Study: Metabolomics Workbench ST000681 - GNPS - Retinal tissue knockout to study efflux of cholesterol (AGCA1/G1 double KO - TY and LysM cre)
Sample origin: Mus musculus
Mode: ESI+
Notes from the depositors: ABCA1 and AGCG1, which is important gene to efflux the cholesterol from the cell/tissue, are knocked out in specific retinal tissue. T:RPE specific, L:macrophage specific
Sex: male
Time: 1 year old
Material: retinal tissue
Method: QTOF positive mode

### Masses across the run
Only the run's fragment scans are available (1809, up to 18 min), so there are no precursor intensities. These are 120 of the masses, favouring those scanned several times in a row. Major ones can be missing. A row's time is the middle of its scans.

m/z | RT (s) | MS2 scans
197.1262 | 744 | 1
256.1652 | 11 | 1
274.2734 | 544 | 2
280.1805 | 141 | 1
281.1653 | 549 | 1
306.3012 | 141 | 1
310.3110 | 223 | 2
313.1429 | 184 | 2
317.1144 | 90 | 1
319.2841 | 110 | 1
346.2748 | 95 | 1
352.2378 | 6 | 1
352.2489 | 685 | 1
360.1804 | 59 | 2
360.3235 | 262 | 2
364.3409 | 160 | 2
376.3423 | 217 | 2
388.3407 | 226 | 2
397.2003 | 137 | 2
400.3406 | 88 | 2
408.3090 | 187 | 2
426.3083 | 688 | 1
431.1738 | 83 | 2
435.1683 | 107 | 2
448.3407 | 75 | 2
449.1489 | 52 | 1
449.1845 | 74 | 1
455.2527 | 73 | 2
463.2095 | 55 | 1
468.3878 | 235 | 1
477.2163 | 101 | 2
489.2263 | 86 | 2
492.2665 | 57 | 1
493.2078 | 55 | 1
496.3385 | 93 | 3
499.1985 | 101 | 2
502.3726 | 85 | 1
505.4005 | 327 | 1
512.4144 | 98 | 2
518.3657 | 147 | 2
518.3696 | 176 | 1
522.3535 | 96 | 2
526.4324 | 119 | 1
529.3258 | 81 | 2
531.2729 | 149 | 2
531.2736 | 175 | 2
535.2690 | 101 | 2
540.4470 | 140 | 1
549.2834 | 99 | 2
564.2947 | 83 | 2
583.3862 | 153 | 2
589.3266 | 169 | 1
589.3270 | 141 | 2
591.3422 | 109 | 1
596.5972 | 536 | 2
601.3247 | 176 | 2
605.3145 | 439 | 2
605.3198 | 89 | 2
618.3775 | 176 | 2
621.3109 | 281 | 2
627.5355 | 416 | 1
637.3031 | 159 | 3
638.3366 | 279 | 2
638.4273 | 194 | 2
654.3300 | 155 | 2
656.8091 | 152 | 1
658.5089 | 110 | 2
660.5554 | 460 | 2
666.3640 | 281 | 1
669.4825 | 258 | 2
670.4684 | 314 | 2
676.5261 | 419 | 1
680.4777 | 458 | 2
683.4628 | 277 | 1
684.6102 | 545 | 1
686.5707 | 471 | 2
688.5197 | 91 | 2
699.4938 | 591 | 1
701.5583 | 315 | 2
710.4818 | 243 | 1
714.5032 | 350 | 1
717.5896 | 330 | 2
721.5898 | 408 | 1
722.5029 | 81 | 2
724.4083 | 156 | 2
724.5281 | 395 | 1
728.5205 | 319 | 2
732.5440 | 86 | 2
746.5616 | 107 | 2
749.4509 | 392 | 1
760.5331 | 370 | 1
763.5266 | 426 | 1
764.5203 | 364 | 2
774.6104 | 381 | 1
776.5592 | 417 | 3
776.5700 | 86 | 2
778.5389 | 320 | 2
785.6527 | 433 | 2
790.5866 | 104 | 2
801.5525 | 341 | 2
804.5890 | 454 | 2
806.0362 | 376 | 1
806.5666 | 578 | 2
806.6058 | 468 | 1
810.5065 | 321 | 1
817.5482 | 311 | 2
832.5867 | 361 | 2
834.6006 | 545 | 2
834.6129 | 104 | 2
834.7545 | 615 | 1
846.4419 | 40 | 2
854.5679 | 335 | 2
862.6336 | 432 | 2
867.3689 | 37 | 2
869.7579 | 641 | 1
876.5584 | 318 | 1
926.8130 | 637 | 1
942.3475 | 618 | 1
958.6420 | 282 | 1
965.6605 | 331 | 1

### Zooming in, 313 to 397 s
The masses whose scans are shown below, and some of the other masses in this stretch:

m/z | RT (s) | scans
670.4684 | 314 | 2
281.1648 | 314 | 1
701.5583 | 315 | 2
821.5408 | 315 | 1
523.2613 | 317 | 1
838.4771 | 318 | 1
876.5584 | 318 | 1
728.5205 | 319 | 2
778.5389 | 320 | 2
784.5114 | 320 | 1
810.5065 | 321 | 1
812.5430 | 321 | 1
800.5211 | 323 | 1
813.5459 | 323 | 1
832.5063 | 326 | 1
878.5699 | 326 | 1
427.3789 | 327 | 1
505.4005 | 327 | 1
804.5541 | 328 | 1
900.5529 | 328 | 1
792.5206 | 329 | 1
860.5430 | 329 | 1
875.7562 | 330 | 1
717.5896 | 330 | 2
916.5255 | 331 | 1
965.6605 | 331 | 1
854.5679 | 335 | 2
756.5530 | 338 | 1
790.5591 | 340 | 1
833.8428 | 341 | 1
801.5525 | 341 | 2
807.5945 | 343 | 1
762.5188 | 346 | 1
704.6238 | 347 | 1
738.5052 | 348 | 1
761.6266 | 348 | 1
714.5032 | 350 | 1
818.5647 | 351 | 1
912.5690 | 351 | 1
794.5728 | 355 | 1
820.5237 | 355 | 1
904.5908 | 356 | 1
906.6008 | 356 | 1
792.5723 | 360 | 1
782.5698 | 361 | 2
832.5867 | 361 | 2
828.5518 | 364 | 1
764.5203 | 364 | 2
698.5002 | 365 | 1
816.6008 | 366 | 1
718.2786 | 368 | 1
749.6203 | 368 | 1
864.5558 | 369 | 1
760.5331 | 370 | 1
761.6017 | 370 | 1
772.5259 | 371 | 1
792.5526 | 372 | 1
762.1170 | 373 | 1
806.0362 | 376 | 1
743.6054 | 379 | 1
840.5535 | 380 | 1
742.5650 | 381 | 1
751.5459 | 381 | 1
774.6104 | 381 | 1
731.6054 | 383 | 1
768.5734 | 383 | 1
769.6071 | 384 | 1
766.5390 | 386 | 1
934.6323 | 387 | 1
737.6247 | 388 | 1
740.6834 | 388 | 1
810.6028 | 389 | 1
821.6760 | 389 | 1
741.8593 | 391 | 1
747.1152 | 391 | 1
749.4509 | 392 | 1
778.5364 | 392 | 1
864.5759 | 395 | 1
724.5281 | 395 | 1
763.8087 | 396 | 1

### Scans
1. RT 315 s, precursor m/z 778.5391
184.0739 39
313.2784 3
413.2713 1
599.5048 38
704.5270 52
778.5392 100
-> Lipid: PC 36:6 (C44H76NO8P, [M+H]+). Only the total of carbons and double bonds is known.
Peak formulas, by exact mass:
- 184.0739 C5H15NO4P+
- 599.5048 C39H67O4+
- 778.5392 C44H77NO8P+ precursor

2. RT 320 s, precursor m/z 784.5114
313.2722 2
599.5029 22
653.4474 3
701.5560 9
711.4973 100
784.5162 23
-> Composition C42H75NO10P+; not identified further. Confidence 0.92.
Peak formulas, by exact mass:
- 599.5029 C39H67O4+
- 711.4973 C40H72O8P+ (loss of C2H3NO2)
- 784.5162 C42H75NO10P+ precursor

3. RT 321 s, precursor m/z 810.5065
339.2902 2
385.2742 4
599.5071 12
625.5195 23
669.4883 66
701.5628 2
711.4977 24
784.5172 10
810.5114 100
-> Lipid: PE 42:11 (C47H72NO8P, [M+H]+).
Peak formulas, by exact mass:
- 625.5195 C41H69O4+
- 669.4883 C45H65O4+
- 711.4977 C47H67O5+
- 810.5114 C47H73NO8P+ precursor

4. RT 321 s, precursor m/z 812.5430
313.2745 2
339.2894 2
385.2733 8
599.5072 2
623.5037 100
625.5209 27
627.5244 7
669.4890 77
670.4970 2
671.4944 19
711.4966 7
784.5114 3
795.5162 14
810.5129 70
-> [M+NH4]+ of PG 38:6, C44H75O10P (rule-based lipid annotation).
Peak formulas, by exact mass:
- 669.4890 C38H70O7P+
- 711.4966 C40H72O8P+
- 795.5162 C44H76O10P+ (loss of NH3)

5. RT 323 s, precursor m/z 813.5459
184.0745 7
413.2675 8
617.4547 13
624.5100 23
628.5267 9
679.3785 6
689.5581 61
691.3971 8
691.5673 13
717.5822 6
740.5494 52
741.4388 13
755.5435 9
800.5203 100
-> Best ion formula, uncertain: C44H79NO10P+. What was isolated is the M+1 isotope of that ion.

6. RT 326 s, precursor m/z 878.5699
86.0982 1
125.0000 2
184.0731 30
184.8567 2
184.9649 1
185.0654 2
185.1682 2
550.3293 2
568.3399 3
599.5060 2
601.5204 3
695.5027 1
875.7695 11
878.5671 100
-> [M+H]+ of PC 44:12, C52H80NO8P (rule-based lipid annotation). Only the total of carbons and double bonds is known.
Peak formulas, by exact mass:
- 125.0000 C2H6O4P+
- 184.0731 C5H15NO4P+
- 550.3293 C30H49NO6P+
- 599.5060 C39H67O4+
- 601.5204 C39H69O4+
- 878.5671 C52H81NO8P+ precursor

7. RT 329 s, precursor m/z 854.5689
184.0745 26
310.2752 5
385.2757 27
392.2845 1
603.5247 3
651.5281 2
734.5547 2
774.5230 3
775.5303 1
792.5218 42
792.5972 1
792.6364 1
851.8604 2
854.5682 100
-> Level 3: PC 42:10 | C50H80NO8P | [M+H]+. Sum composition; the individual chains are not resolved.
Peak formulas, by exact mass:
- 184.0745 C5H15NO4P+
- 310.2752 C19H36NO2+
- 385.2757 C25H37O3+
- 774.5230 C48H73NO5P+
- 854.5682 C50H81NO8P+ precursor

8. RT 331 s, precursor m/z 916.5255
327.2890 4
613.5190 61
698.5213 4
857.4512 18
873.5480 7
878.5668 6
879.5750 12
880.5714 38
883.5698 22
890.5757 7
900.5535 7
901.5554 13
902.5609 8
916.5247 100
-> Comes out with scan 6, and together they fit one molecule, C52H80NO8P, as [M+H]+ there and [M+K]+ here. So this ion is probably C52H80KNO8P+.

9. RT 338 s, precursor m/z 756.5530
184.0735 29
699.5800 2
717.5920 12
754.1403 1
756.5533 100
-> C42H79NO8P+; most likely C42H78NO8P as [M+H]+. No structure assigned. Confidence 0.90.
Peak formulas, by exact mass:
- 184.0735 C5H15NO4P+
- 756.5533 C42H79NO8P+ precursor

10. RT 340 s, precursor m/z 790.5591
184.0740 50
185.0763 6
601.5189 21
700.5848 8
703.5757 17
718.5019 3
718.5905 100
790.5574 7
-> Best ion formula, uncertain: C42H81NO10P+. Some main peaks are unassigned, so the spectrum may be mixed.

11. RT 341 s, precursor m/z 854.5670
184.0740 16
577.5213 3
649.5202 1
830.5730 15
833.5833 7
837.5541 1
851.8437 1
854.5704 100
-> Level 3: PC 42:10 | C50H80NO8P | [M+H]+. Sum composition; the individual chains are not resolved.
Peak formulas, by exact mass:
- 184.0740 C5H15NO4P+
- 577.5213 C37H69O4+
- 854.5704 C50H81NO8P+ precursor

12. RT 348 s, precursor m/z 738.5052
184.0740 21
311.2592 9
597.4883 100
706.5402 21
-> Composition C41H73NO8P+; not identified further. Confidence 0.99. Likely class: Glycerophospholipids.
Peak formulas, by exact mass:
- 184.0740 C5H15NO4P+
- 311.2592 C19H35O3+
- 597.4883 C39H65O4+

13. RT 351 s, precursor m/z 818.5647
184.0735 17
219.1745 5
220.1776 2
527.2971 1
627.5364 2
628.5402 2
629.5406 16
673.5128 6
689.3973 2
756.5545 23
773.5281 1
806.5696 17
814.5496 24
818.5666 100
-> Precursor ion composition C47H81NO8P+; no structure assigned.
Peak formulas, by exact mass:
- 184.0735 C5H15NO4P+
- 219.1745 C15H23O+
- 627.5364 C41H71O4+
- 628.5402 C37H75NO4P+
- 818.5666 C47H81NO8P+ precursor

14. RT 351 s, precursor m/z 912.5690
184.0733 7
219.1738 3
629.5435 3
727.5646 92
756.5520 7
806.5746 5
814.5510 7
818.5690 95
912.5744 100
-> Best ion formula, uncertain: C52H83NO10P+. A better scan would help confirm this.

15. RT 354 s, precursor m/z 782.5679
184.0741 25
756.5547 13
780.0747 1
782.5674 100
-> C44H81NO8P+; most likely C44H80NO8P as [M+H]+. No structure assigned. Confidence 0.81.
Peak formulas, by exact mass:
- 184.0741 C5H15NO4P+
- 756.5547 C42H79NO8P+ (loss of C2H2)
- 782.5674 C44H81NO8P+ precursor

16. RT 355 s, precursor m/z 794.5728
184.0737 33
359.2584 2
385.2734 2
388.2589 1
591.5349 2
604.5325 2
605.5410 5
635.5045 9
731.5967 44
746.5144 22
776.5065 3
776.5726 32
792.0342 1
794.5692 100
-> Formula only (level 4): ion C45H81NO8P+; adduct uncertain.
Peak formulas, by exact mass:
- 184.0737 C5H15NO4P+
- 359.2584 C23H35O3+
- 604.5325 C38H70NO4+
- 746.5144 C43H73NO7P+
- 794.5692 C45H81NO8P+ precursor

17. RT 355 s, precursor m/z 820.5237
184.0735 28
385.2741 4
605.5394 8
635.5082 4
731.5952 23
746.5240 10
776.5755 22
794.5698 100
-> Best ion formula, uncertain: C44H80KNO8P+. Another ion of the same compound would help confirm this. Some main peaks are unassigned, so the spectrum may be mixed.

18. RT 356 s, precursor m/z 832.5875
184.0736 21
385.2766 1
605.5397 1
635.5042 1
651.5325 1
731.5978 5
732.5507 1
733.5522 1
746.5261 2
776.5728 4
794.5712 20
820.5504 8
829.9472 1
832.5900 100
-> Lipid: PC 40:7 (C48H82NO8P, [M+H]+). Sum composition; the individual chains are not resolved.
Peak formulas, by exact mass:
- 184.0736 C5H15NO4P+
- 731.5978 C45H82NO4P+•
- 733.5522 C44H78O6P+ (loss of C4H5NO2)
- 746.5261 C47H73NO4P+
- 776.5728 C46H81O7P+•
- 794.5712 C45H81NO8P+ (loss of C3H2)
- 832.5900 C48H83NO8P+ precursor

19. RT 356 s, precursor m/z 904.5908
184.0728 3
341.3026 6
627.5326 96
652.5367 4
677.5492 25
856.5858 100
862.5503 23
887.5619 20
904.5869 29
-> Best ion formula, uncertain: C47H87NO13P+. Confidence 0.82.
Peak formulas, by exact mass:
- 627.5326 C41H71O4+
- 862.5503 C44H81NO13P+ (loss of C3H6)
- 887.5619 C47H84O13P+ (loss of NH3)
- 904.5869 C47H87NO13P+ precursor

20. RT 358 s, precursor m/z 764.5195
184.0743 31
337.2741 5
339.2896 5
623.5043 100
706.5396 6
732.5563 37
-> Composition C43H75NO8P+; not identified further. Confidence 0.99. Likely class: Glycerophospholipids.
Peak formulas, by exact mass:
- 184.0743 C5H15NO4P+
- 337.2741 C21H37O3+
- 339.2896 C21H39O3+
- 623.5043 C41H67O4+

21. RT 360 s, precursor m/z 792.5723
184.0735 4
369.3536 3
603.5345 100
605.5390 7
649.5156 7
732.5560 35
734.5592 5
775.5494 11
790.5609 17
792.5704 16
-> Composition C42H83NO10P+; not identified further. Confidence 0.98.
Peak formulas, by exact mass:
- 184.0735 C5H15NO4P+
- 603.5345 C39H71O4+
- 649.5156 C36H74O7P+
- 732.5560 C40H79NO8P+ (loss of C2H4O2)
- 775.5494 C42H80O10P+ (loss of NH3)
- 792.5704 C42H83NO10P+ precursor

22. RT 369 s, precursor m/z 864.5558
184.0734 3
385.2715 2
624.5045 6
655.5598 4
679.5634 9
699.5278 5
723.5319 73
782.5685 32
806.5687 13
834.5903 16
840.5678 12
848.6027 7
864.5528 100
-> Lipid: PE 46:12 (C51H78NO8P, [M+H]+). Sum composition; the individual chains are not resolved.
Peak formulas, by exact mass:
- 679.5634 C45H75O4+
- 864.5528 C51H79NO8P+ precursor

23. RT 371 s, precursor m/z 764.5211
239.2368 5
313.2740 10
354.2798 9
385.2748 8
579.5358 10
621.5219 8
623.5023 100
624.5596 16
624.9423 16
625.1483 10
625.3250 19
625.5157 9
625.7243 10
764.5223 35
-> [M+H]+ of PE 38:6, C43H74NO8P (rule-based lipid annotation). Only the total of carbons and double bonds is known.
Peak formulas, by exact mass:
- 239.2368 C16H31O+
- 313.2740 C19H37O3+
- 354.2798 C24H36NO+
- 385.2748 C25H37O3+
- 579.5358 C37H71O4+
- 621.5219 C42H69O3+
- 764.5223 C43H75NO8P+ precursor

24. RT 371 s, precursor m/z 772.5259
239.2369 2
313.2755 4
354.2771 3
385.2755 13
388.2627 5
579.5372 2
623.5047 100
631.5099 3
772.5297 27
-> Composition C45H75NO7P+; not identified further. Confidence 0.99.
Peak formulas, by exact mass:
- 313.2755 C19H37O3+
- 385.2755 C25H37O3+
- 772.5297 C45H75NO7P+ precursor

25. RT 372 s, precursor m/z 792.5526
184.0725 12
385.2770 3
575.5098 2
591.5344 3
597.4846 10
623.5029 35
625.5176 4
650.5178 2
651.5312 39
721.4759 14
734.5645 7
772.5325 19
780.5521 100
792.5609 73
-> Level 4: C45H79NO8P+.
Peak formulas, by exact mass:
- 597.4846 C32H70O7P+
- 792.5609 C45H79NO8P+ precursor

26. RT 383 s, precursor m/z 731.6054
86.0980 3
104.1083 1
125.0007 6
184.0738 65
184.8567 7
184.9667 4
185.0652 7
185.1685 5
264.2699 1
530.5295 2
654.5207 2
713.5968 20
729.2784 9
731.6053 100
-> SM 36:1;O2, C41H83N2O6P, [M+H]+; sphingomyelin by its class-specific fragments.
Peak formulas, by exact mass:
- 125.0007 C2H6O4P+
- 184.0738 C5H15NO4P+
- 713.5968 C41H82N2O5P+ (loss of H2O)
- 731.6053 C41H84N2O6P+ precursor

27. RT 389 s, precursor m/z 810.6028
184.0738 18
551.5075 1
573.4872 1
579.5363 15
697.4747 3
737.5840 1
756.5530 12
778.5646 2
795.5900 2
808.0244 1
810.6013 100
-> PC 38:4, C46H84NO8P, [M+H]+; phosphatidylcholine by its class-specific fragments.
Peak formulas, by exact mass:
- 184.0738 C5H15NO4P+
- 573.4872 C37H65O4+
- 579.5363 C37H71O4+
- 756.5530 C42H79NO8P+ (loss of C4H6)
- 810.6013 C46H85NO8P+ precursor

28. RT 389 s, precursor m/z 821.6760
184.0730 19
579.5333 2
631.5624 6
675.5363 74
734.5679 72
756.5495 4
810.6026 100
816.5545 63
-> Best ion formula, uncertain: C45H94N2O8P+. Confidence 0.74.
Peak formulas, by exact mass:
- 184.0730 C5H15NO4P+
- 675.5363 C38H76O7P+
- 734.5679 C40H81NO8P+ (loss of C5H13N)

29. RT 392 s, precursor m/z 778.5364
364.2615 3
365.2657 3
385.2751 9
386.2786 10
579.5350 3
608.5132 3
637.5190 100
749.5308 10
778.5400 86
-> phosphatidylethanolamine; PE 39:6; C44H76NO8P; [M+H]+. Only the total of carbons and double bonds is known.
Peak formulas, by exact mass:
- 385.2751 C25H37O3+
- 778.5400 C44H77NO8P+ precursor

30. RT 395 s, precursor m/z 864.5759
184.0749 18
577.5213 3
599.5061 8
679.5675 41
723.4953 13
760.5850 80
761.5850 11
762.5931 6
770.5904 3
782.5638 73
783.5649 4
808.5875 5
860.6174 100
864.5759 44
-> Level 3: PS 42:6 | C48H82NO10P | [M+H]+. Only the total of carbons and double bonds is known.
Peak formulas, by exact mass:
- 599.5061 C39H67O4+
- 723.4953 C41H72O8P+
- 761.5850 C46H82O6P+
- 808.5875 C46H83NO8P+ (loss of C2O2)
- 864.5759 C48H83NO10P+ precursor

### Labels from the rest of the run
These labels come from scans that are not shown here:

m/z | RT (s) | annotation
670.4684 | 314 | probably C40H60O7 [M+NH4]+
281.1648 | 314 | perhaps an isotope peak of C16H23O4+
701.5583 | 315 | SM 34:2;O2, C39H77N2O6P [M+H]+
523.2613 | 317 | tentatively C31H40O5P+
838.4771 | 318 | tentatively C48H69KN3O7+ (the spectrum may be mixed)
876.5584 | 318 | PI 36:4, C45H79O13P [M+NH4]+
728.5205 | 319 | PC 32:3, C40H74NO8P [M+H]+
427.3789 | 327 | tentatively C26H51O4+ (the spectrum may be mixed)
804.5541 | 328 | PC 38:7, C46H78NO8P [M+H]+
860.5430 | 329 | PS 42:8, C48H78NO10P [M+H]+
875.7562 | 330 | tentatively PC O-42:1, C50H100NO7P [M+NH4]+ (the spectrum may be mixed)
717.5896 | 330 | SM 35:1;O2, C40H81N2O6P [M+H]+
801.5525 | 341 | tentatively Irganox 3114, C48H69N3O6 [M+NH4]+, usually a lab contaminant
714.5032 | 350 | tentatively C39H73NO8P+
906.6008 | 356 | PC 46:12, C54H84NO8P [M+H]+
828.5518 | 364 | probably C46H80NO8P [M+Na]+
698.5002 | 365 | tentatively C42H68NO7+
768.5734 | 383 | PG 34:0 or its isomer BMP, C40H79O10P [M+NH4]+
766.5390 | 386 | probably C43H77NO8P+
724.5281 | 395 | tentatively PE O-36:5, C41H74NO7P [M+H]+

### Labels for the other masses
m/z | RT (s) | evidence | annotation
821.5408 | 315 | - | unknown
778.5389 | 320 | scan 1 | PC 36:6, C44H76NO8P [M+H]+
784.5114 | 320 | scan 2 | C42H75NO10P+
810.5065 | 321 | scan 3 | PE 42:11, C47H72NO8P [M+H]+
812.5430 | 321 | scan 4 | PG 38:6 or its isomer BMP, C44H75O10P [M+NH4]+
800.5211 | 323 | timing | probably [M+Na]+ of the molecule that gives 778.5389 (PC 36:6)
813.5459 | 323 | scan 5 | perhaps an isotope peak of C44H79NO10P+
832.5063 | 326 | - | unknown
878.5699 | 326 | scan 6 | PC 44:12, C52H80NO8P [M+H]+
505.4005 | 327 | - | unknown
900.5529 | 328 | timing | probably [M+Na]+ of the molecule that gives 878.5699 (PC 44:12)
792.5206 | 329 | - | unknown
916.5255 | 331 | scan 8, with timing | probably [M+K]+ of the molecule that gives 878.5699 (PC 44:12)
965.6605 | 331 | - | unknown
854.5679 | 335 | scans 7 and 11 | PC 42:10, C50H80NO8P [M+H]+
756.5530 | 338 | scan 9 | probably C42H78NO8P [M+H]+
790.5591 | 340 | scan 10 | tentatively C42H81NO10P+ (the spectrum may be mixed)
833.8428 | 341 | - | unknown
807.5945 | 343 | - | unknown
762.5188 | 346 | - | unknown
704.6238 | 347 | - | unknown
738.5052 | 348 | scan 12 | C41H73NO8P+
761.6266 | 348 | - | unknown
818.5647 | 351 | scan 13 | C47H81NO8P+
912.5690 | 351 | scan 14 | tentatively C52H83NO10P+
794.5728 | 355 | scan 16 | C45H81NO8P+
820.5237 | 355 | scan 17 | tentatively C44H80KNO8P+ (the spectrum may be mixed)
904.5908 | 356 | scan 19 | tentatively C47H87NO13P+
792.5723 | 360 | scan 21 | C42H83NO10P+
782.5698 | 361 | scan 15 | probably C44H80NO8P [M+H]+
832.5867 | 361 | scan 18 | PC 40:7, C48H82NO8P [M+H]+
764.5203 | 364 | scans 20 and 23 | PE 38:6, C43H74NO8P [M+H]+
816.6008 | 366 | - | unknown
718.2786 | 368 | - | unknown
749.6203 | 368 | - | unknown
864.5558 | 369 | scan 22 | PE 46:12, C51H78NO8P [M+H]+
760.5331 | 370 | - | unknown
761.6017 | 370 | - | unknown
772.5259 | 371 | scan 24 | C45H75NO7P+
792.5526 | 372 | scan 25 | C45H79NO8P+
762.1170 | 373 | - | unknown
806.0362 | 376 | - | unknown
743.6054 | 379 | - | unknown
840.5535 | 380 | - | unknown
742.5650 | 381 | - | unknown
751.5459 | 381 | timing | probably [M+H]+ of the molecule that gives 768.5734 (PG 34:0 or its isomer BMP)
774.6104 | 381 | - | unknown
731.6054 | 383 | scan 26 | SM 36:1;O2, C41H83N2O6P [M+H]+
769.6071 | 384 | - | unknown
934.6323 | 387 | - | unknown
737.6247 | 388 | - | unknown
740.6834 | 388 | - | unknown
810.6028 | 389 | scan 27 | PC 38:4, C46H84NO8P [M+H]+
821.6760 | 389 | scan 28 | tentatively C45H94N2O8P+
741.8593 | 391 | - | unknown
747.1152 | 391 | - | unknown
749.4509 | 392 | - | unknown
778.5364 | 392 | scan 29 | PE 39:6, C44H76NO8P [M+H]+
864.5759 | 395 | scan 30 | PS 42:6, C48H82NO10P [M+H]+
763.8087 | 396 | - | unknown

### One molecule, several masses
- At 320 s, 2 masses probably come from one molecule, PC 36:6 (C44H76NO8P): 778.5389 [M+H]+ and 800.5211 [M+Na]+.
- At 326 s, 3 masses probably come from one molecule, PC 44:12 (C52H80NO8P): 878.5699 [M+H]+, 900.5529 [M+Na]+ and 916.5255 [M+K]+.
- At 383 s, 2 masses probably come from one molecule, PG 34:0 or its isomer BMP (C40H79O10P): 768.5734 [M+NH4]+ and 751.5459 [M+H]+.